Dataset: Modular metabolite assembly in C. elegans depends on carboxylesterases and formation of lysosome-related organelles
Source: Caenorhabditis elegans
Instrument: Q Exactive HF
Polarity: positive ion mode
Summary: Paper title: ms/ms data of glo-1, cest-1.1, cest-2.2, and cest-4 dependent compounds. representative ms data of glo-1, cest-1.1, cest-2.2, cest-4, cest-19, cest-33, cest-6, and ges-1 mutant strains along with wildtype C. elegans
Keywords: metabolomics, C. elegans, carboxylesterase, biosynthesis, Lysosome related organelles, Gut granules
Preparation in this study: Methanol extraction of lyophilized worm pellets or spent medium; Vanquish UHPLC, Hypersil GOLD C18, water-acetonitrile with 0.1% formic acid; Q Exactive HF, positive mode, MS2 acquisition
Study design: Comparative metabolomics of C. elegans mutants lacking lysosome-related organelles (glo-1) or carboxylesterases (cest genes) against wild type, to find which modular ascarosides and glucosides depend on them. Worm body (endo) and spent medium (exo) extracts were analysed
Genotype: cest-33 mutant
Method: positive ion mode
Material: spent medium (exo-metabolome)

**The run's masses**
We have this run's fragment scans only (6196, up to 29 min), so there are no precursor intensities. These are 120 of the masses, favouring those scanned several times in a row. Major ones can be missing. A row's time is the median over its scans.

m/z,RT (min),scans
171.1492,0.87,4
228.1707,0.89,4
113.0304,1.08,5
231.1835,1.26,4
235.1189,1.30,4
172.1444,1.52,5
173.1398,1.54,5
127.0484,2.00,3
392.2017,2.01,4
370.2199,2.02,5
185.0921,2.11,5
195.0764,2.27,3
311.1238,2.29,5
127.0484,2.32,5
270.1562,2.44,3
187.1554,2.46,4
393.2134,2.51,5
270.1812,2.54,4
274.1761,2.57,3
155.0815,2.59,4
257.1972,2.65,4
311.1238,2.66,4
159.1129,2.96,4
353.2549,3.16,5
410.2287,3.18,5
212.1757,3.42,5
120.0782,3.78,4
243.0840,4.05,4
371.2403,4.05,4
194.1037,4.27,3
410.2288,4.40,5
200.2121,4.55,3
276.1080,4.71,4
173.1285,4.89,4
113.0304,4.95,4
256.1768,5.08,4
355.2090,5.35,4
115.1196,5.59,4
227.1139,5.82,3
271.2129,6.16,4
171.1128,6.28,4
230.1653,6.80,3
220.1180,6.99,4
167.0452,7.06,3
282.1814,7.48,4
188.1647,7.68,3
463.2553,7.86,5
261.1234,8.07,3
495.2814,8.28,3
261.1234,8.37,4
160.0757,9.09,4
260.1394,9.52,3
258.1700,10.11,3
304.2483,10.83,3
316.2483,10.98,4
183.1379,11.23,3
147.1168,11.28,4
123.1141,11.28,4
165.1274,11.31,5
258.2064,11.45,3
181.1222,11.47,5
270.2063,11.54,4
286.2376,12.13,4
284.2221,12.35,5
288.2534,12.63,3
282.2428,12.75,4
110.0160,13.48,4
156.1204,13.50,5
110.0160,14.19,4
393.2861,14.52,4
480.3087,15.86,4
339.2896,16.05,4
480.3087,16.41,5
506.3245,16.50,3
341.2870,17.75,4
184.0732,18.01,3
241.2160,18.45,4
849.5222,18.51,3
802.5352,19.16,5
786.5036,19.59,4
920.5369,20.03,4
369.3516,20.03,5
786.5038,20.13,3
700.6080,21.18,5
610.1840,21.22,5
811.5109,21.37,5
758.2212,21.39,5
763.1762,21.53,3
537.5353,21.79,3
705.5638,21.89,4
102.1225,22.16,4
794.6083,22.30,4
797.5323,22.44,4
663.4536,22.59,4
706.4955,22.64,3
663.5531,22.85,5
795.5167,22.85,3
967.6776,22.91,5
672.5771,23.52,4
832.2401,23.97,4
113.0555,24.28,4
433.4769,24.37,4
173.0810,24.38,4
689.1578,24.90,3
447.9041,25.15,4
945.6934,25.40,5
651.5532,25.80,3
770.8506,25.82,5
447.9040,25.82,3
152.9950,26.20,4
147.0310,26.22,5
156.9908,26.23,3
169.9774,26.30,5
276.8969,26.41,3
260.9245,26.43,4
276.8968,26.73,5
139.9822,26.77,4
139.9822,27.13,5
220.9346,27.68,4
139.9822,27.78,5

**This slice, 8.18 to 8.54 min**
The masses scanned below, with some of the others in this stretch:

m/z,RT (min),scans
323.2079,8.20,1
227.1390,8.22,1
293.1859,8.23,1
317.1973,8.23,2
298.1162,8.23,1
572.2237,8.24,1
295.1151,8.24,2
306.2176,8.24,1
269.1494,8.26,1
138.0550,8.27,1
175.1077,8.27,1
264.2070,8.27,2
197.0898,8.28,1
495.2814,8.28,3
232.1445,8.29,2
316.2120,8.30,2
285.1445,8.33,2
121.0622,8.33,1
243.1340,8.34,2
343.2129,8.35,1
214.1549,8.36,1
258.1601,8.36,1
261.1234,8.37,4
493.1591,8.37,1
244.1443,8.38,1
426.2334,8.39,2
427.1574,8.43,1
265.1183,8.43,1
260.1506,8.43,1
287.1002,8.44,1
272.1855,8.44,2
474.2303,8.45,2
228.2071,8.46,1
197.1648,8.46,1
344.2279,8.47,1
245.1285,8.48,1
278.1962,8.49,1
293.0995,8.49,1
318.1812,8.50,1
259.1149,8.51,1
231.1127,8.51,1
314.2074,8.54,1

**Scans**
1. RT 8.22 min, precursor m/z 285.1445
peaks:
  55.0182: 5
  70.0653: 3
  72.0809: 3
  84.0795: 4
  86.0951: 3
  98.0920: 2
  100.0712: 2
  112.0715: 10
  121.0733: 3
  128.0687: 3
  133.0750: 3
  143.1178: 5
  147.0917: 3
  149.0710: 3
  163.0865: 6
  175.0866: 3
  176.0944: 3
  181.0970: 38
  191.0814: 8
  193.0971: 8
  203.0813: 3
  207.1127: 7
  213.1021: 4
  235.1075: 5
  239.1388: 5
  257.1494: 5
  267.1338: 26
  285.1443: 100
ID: Ion C13H21N2O5+, likely [M+H]+ of C13H20N2O5; structure open.
Annotated peaks: 285.1443: precursor; 267.1338: C13H19N2O4+ loss of H2O; 257.1494: C12H21N2O4+ loss of CO; 239.1388: C12H19N2O3+ loss of CH2O2; 235.1075: C12H15N2O3+; 213.1021: C13H13N2O+; 207.1127: C11H15N2O2+ loss of C2H6O3; 203.0813: C11H11N2O2+; 193.0971: C10H13N2O2+ loss of C3H8O3; 191.0814: C10H11N2O2+; 181.0970: C9H13N2O2+; 175.0866: C10H11N2O+; 163.0865: C9H11N2O+; 149.0710: C8H9N2O+; 147.0917: C9H11N2+; 143.1178: C7H15N2O+; 133.0750: C8H9N2+; 86.0951: C5H12N+; 84.0795: C5H10N+; 72.0809: C4H10N+; 70.0653: C4H8N+; 55.0182: C3H3O+

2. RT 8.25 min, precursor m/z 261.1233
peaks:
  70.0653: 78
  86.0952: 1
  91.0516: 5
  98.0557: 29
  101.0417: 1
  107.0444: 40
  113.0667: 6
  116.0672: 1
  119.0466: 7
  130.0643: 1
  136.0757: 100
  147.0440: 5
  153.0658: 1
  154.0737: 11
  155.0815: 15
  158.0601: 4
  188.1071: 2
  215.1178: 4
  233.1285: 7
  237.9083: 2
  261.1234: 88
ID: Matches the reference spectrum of cyclo(tyrosyl-prolyl). Formula C14H16N2O3, ion [M+H]+, structure O=C1C(Cc2ccc(O)cc2)N=C(O)C2CCCN12.
Annotated peaks: 261.1234: precursor; 233.1285: C13H17N2O2+ loss of CO; 188.1071: C12H14NO+ loss of C2H3NO2; 155.0815: C7H11N2O2+ from *C1N=C(O)C2CCCN2C1=O; 154.0737: C7H10N2O2+•; 147.0440: C9H7O2+; 136.0757: C8H10NO+ tyrosine immonium; 107.0444: C2H7N2O3+; 70.0653: C4H8N+ pyrrolinium (proline/pyrrolidine immonium)

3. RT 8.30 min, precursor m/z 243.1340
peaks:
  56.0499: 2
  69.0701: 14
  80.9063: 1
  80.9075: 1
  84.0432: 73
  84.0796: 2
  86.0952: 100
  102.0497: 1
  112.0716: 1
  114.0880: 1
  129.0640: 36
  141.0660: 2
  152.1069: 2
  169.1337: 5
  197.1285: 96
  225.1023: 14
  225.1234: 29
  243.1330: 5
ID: The ion is C11H19N2O4+. This ion alone may not settle the call.
Annotated peaks: 243.1330: precursor; 225.1234: C11H17N2O3+ loss of H2O; 197.1285: C10H17N2O2+ loss of CH2O2; 169.1337: C9H17N2O+ loss of C2H2O3; 86.0952: C5H12N+; 84.0432: C4H6NO+; 69.0701: C5H9+

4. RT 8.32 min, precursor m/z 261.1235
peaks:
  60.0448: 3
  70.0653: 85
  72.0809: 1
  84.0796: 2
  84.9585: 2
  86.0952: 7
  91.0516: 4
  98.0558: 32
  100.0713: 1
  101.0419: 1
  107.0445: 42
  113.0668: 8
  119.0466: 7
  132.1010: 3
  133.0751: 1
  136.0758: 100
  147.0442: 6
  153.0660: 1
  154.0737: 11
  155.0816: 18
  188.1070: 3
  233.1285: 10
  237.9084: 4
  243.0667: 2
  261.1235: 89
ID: Putatively cyclo(tyrosyl-prolyl) (C14H16N2O3, [M+H]+): O=C1C(Cc2ccc(O)cc2)N=C(O)C2CCCN12 Regioisomers cannot be ruled out by MS2.
Annotated peaks: 261.1235: precursor; 233.1285: C13H17N2O2+ loss of CO; 188.1070: C12H14NO+ loss of C2H3NO2; 155.0816: C7H11N2O2+ from *C1N=C(O)C2CCCN2C1=O; 154.0737: C7H10N2O2+•; 147.0442: C9H7O2+; 136.0758: C8H10NO+ tyrosine immonium; 107.0445: C2H7N2O3+; 70.0653: C4H8N+ pyrrolinium (proline/pyrrolidine immonium)

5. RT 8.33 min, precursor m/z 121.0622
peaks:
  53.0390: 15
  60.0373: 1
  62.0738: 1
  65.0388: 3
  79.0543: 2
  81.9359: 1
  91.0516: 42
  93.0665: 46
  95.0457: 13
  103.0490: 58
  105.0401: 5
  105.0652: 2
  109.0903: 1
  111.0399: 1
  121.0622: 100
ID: Mass differences fit CO to 93.0665, CH2O to 91.0516. By mass alone: 65.0388 C5H5+.

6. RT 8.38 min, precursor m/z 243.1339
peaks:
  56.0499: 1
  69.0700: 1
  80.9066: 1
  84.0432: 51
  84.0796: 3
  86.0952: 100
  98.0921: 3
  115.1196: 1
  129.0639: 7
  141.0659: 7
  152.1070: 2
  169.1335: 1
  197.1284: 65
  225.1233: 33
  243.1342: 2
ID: The ion is C11H19N2O4+. This ion alone may not settle the call.
Annotated peaks: 243.1342: precursor; 225.1233: C11H17N2O3+ loss of H2O; 197.1284: C10H17N2O2+ loss of CH2O2; 141.0659: C6H9N2O2+; 86.0952: C5H12N+; 84.0432: C4H6NO+

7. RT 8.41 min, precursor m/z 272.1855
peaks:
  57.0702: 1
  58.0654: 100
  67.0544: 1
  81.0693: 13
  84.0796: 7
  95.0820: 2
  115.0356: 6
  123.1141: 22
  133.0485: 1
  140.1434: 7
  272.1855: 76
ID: Ion C14H26NO4+, likely [M+H]+ of C14H25NO4; structure open.
Structure candidates for C14H25NO4 [M+H]+, most likely first: COC(=O)CCC(=O)OC1CC(C)(C)NC(C)(C)C1: 0.25; CC1(C)CC(OC(=O)CCCC(=O)O)CC(C)(C)N1: 0.23; CC(CC(=O)OC1CC(C)(C)NC(C)(C)C1)C(=O)O: 0.04; not listed: 0.48
Annotated peaks: 272.1855: precursor; 140.1434: C9H18N+; 84.0796: C5H10N+; 81.0693: C6H9+; 58.0654: C3H8N+

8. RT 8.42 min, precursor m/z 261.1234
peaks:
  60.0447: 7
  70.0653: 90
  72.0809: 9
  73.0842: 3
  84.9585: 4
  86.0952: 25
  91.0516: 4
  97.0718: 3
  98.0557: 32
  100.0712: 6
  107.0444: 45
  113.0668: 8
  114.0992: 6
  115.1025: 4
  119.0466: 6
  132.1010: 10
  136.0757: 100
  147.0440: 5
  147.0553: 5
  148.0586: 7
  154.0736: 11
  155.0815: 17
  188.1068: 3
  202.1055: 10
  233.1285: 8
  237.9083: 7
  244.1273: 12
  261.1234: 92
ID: Tentatively cyclo(tyrosyl-prolyl), O=C1NC(Cc2ccc(O)cc2)C(=O)N2CCCC12 or a related isomer (C14H16N2O3, [M+H]+).
Annotated peaks: 261.1234: precursor; 233.1285: C13H17N2O2+ loss of CO; 155.0815: C7H11N2O2+; 154.0736: C7H10N2O2+•; 147.0553: C8H7N2O+; 147.0440: C9H7O2+; 136.0757: C8H10NO+; 107.0444: C2H7N2O3+; 86.0952: C5H12N+; 72.0809: C4H10N+; 70.0653: C4H8N+; 60.0447: C2H6NO+

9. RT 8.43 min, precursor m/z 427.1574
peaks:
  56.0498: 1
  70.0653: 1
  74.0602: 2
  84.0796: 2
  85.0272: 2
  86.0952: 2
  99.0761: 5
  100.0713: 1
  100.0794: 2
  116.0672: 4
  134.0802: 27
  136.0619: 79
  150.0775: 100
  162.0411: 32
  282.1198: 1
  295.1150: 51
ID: Ion C16H23N6O8+, likely [M+H]+ of C16H22N6O8; structure open.
Structure candidates for C16H22N6O8 [M+H]+, most likely first: COC(=O)C(NC(=O)Nc1ncnc2c1ncn2C1OC(CO)C(O)C1O)C(C)O (in silico): 0.15; CCC(O)C(NC(=O)Nc1ncnc2c1ncn2C1OC(CO)C(O)C1O)C(=O)O: 0.06; CC(O)C(C(=O)O)N(C)C(=O)Nc1ncnc2c1ncn2C1OC(CO)C(O)C1O (in silico): 0.03; not listed: 0.76
Annotated peaks: 295.1150: C13H17N3O5+•; 162.0411: C6H4N5O+; 150.0775: C6H8N5+; 136.0619: C5H6N5+; 134.0802: C5H12NO3+

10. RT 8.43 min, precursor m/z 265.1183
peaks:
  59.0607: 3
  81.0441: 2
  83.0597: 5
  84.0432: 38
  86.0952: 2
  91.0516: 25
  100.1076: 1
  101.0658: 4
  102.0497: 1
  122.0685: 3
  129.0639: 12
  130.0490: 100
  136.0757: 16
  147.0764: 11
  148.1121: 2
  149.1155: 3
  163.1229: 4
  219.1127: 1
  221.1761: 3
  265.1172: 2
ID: C13H16N2O4, seen as [M+H]+. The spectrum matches Phenylacetylglutamine, N=C(O)CCC(N=C(O)Cc1ccccc1)C(=O)O (MSI level 2).
Annotated peaks: 265.1172: precursor; 147.0764: C5H11N2O3+; 136.0757: C8H10NO+ from *N=C(O)Cc1ccccc1; 130.0490: C5H8NO3+ from *C(CCC(=N)O)C(=O)O; 84.0432: C4H6NO+; 83.0597: C4H7N2+

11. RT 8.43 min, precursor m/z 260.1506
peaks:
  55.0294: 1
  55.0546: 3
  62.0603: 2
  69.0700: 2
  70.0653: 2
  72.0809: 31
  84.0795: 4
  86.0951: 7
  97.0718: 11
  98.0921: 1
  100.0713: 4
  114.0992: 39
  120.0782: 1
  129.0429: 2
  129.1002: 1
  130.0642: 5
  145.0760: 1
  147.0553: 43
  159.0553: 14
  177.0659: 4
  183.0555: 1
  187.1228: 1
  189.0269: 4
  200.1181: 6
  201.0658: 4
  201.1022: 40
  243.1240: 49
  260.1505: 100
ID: Ion C13H18N5O+, likely [M+H]+ of C13H17N5O; structure open.
Structure candidates for C13H17N5O [M+H]+, most likely first: 2-[4-(4-oxoquinazolin-3-yl)butyl]guanidine, NC(N)=NCCCCn1cnc2ccccc2c1=O: 0.37; not listed: 0.63
Annotated peaks: 260.1505: precursor; 243.1240: C13H15N4O+ loss of NH3; 201.1022: C12H13N2O+ loss of CH5N3; 200.1181: C12H14N3+ loss of CH4N2O; 159.0553: C9H7N2O+; 147.0553: C8H7N2O+; 130.0642: C9H8N+; 86.0951: C5H12N+; 84.0795: C5H10N+; 72.0809: C4H10N+; 70.0653: C4H8N+; 55.0546: C4H7+

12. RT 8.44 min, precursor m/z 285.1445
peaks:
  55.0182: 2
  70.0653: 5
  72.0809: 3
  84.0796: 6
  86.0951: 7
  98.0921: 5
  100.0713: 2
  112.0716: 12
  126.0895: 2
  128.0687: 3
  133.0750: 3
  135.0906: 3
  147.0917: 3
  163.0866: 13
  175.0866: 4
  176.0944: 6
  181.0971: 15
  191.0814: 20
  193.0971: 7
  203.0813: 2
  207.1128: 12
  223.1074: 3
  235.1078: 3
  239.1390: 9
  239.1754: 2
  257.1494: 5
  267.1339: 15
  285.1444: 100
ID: Ion C13H21N2O5+, likely [M+H]+ of C13H20N2O5; structure open.
Annotated peaks: 285.1444: precursor; 267.1339: C13H19N2O4+ loss of H2O; 257.1494: C12H21N2O4+ loss of CO; 239.1390: C12H19N2O3+ loss of CH2O2; 235.1078: C12H15N2O3+; 223.1074: C11H15N2O3+ loss of C2H6O2; 207.1128: C11H15N2O2+ loss of C2H6O3; 203.0813: C11H11N2O2+; 193.0971: C10H13N2O2+ loss of C3H8O3; 191.0814: C10H11N2O2+; 181.0971: C9H13N2O2+; 176.0944: C10H12N2O+•; 175.0866: C10H11N2O+; 163.0866: C9H11N2O+; 147.0917: C9H11N2+; 135.0906: C8H11N2+; 133.0750: C8H9N2+; 86.0951: C5H12N+; 84.0796: C5H10N+; 72.0809: C4H10N+; 70.0653: C4H8N+; 55.0182: C3H3O+

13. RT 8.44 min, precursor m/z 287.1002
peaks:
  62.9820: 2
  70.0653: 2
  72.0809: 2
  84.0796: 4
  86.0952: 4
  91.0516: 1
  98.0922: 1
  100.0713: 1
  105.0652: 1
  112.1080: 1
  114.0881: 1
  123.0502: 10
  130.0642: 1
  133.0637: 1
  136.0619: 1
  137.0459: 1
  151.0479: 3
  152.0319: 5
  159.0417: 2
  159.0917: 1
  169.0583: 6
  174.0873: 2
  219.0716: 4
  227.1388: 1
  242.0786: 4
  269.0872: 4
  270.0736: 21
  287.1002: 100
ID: Comes out with scan 10, and together they fit one molecule, C13H16N2O4, as [M+H]+ there and [M+Na]+ here. [M+Na]+ of C13H16N2O4, probably Phenylacetylglutamine, NC(=O)CCC(NC(=O)Cc1ccccc1)C(=O)O.
Structure candidates for C13H16N2O4 [M+Na]+, most likely first: Phenylacetylglutamine, NC(=O)CCC(NC(=O)Cc1ccccc1)C(=O)O: 0.90; not listed: 0.10
Annotated peaks: 287.1002: precursor; 270.0736: C13H13NNaO4+ loss of NH3; 242.0786: C12H13NNaO3+ loss of CH3NO; 169.0583: C5H10N2NaO3+; 159.0417: C8H8NaO2+; 152.0319: C5H7NNaO3+; 151.0479: C5H8N2NaO2+; 105.0652: C3H9N2O2+; 86.0952: C5H12N+; 84.0796: C5H10N+; 72.0809: C4H10N+; 70.0653: C4H8N+

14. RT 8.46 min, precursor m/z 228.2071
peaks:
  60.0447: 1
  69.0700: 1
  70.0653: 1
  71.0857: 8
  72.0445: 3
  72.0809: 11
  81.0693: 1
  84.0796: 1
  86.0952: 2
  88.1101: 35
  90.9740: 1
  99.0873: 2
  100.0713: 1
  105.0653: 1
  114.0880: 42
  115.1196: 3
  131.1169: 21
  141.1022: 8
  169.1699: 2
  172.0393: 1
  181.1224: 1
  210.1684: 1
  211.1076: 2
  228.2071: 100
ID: By mass alone: 131.1169 C6H15N2O+, 72.0809 C4H10N+, 72.0445 C3H6NO+, 71.0857 C5H11+.

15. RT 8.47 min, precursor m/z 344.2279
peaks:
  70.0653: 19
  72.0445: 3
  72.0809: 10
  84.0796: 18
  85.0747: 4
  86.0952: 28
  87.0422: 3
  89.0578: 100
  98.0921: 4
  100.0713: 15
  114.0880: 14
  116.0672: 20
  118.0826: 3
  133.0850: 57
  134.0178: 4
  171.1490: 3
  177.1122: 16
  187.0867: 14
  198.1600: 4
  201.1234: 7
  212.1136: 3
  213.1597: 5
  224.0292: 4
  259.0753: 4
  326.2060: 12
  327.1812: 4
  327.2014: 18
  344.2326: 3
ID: Tentative composition C14H34NO8+. This spectrum alone may not be enough to confirm it.

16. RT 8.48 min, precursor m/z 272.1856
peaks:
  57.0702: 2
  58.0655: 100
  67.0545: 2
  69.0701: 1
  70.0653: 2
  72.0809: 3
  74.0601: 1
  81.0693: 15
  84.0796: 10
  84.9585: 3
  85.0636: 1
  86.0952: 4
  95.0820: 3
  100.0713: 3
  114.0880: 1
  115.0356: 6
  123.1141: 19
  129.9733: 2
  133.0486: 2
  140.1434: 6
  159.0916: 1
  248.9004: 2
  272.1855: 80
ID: Ion C14H26NO4+, likely [M+H]+ of C14H25NO4; structure open. Class: Fatty Acyls.
Structure candidates for C14H25NO4 [M+H]+, most likely first: COC(=O)CCC(=O)OC1CC(C)(C)NC(C)(C)C1: 0.25; CC1(C)CC(OC(=O)CCCC(=O)O)CC(C)(C)N1: 0.23; CC(CC(=O)OC1CC(C)(C)NC(C)(C)C1)C(=O)O: 0.04; not listed: 0.48
Annotated peaks: 272.1855: precursor; 140.1434: C9H18N+; 86.0952: C5H12N+; 84.0796: C5H10N+; 81.0693: C6H9+; 58.0655: C3H8N+

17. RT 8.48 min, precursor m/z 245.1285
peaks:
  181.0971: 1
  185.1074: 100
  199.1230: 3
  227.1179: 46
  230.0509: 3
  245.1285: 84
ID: Ion C14H17N2O2+, likely [M+H]+ of C14H16N2O2; structure open.
Annotated peaks: 245.1285: precursor; 227.1179: C14H15N2O+ loss of H2O; 185.1074: C12H13N2+ loss of C2H4O2

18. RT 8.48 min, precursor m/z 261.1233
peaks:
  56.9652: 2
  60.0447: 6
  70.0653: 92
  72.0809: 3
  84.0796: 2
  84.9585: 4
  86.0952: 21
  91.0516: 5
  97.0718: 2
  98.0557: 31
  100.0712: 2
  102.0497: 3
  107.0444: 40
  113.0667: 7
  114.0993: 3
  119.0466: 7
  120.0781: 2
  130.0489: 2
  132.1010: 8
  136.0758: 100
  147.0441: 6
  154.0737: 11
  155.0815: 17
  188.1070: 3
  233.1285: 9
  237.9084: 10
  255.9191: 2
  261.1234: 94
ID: [M+H]+ of cyclo(tyrosyl-prolyl) (C14H16N2O3); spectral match. O=C1C(Cc2ccc(O)cc2)N=C(O)C2CCCN12.
Annotated peaks: 261.1234: precursor; 233.1285: C13H17N2O2+ loss of CO; 188.1070: C12H14NO+ loss of C2H3NO2; 155.0815: C7H11N2O2+ from *C1N=C(O)C2CCCN2C1=O; 154.0737: C7H10N2O2+•; 147.0441: C9H7O2+; 136.0758: C8H10NO+ tyrosine immonium; 107.0444: C2H7N2O3+; 70.0653: C4H8N+ pyrrolinium (proline/pyrrolidine immonium)

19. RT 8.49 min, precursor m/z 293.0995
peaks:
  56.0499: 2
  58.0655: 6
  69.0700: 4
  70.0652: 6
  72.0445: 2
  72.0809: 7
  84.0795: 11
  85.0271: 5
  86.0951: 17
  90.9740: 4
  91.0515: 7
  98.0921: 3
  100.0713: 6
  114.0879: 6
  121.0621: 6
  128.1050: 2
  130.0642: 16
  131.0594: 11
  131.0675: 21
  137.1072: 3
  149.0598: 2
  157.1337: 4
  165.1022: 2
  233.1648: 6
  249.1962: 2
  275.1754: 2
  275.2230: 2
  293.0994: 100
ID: By mass alone: 137.1072 C8H13N2+, 130.0642 C9H8N+, 72.0809 C4H10N+, 72.0445 C3H6NO+, 70.0652 C4H8N+, 69.0700 C5H9+. Often a marker: 130.0642 (indole methylene), 70.0652 (proline immonium); isomers are possible.

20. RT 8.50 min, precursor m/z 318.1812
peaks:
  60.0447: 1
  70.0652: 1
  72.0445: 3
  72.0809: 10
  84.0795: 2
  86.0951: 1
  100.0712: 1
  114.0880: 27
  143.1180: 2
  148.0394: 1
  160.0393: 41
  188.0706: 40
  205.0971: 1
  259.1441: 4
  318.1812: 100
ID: Ion C17H24N3O3+, likely [M+H]+ of C17H23N3O3; structure open. Class: Isoindoles and derivatives.
Structure candidates for C17H23N3O3 [M+H]+, most likely first: CC(=O)NCCCCNCCCN1C(=O)c2ccccc2C1=O (in silico): 0.19; not listed: 0.81
Annotated peaks: 318.1812: precursor; 259.1441: C15H19N2O2+ loss of C2H5NO; 188.0706: C11H10NO2+; 160.0393: C9H6NO2+; 143.1180: C7H15N2O+; 84.0795: C5H10N+; 72.0809: C4H10N+; 72.0445: C3H6NO+

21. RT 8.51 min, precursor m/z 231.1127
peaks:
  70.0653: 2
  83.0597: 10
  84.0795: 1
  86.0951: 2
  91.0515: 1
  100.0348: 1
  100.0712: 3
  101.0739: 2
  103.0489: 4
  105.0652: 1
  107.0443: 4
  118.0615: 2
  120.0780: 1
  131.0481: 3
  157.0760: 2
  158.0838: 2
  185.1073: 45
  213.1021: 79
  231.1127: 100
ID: The ion is C13H15N2O2+.
Annotated peaks: 231.1127: precursor; 213.1021: C13H13N2O+ loss of H2O; 185.1073: C12H13N2+ loss of CH2O2; 103.0489: C3H7N2O2+; 83.0597: C4H7N2+

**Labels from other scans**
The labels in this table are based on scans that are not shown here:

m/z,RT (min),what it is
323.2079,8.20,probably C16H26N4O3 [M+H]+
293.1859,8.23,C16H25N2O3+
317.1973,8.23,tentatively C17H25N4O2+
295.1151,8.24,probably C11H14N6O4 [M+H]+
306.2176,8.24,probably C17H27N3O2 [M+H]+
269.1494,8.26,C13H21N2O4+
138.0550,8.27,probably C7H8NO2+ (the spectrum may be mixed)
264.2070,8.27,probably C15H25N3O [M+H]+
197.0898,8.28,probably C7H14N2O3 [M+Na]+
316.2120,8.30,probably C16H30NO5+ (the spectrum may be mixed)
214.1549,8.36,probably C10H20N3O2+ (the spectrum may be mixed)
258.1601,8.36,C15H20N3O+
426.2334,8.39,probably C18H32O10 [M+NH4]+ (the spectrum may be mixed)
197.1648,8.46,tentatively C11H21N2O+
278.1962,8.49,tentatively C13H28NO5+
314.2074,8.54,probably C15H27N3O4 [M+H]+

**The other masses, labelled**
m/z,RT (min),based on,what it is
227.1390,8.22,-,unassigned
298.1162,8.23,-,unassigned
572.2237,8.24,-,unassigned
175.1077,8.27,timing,probably [M+H]+ of the molecule that gives 197.0898 (C7H14N2O3)
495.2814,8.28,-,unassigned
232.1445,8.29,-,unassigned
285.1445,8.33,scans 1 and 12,probably C13H20N2O5 [M+H]+
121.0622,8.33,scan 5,unassigned
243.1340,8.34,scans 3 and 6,probably C11H19N2O4+
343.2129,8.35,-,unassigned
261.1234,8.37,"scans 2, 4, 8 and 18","putatively cyclo(tyrosyl-prolyl), C14H16N2O3 [M+H]+"
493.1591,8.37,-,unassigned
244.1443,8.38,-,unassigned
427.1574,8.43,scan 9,probably C16H22N6O8 [M+H]+
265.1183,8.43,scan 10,"putatively Phenylacetylglutamine, C13H16N2O4 [M+H]+"
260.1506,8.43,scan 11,probably C13H17N5O [M+H]+
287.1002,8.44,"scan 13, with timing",probably [M+Na]+ of the molecule that gives 265.1183 (putatively Phenylacetylglutamine)
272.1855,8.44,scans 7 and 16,probably C14H25NO4 [M+H]+
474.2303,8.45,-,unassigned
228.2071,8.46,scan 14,unassigned
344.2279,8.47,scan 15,tentatively C14H34NO8+
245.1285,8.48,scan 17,probably C14H16N2O2 [M+H]+
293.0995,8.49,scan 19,unassigned
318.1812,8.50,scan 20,probably C17H23N3O3 [M+H]+
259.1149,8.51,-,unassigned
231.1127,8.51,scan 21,C13H15N2O2+

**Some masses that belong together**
- At 8.28 min, 2 masses probably come from one molecule, C7H14N2O3: 197.0898 [M+Na]+ and 175.1077 [M+H]+.
- At 8.43 min, 2 masses probably come from one molecule, putatively Phenylacetylglutamine (C13H16N2O4): 265.1183 [M+H]+ and 287.1002 [M+Na]+.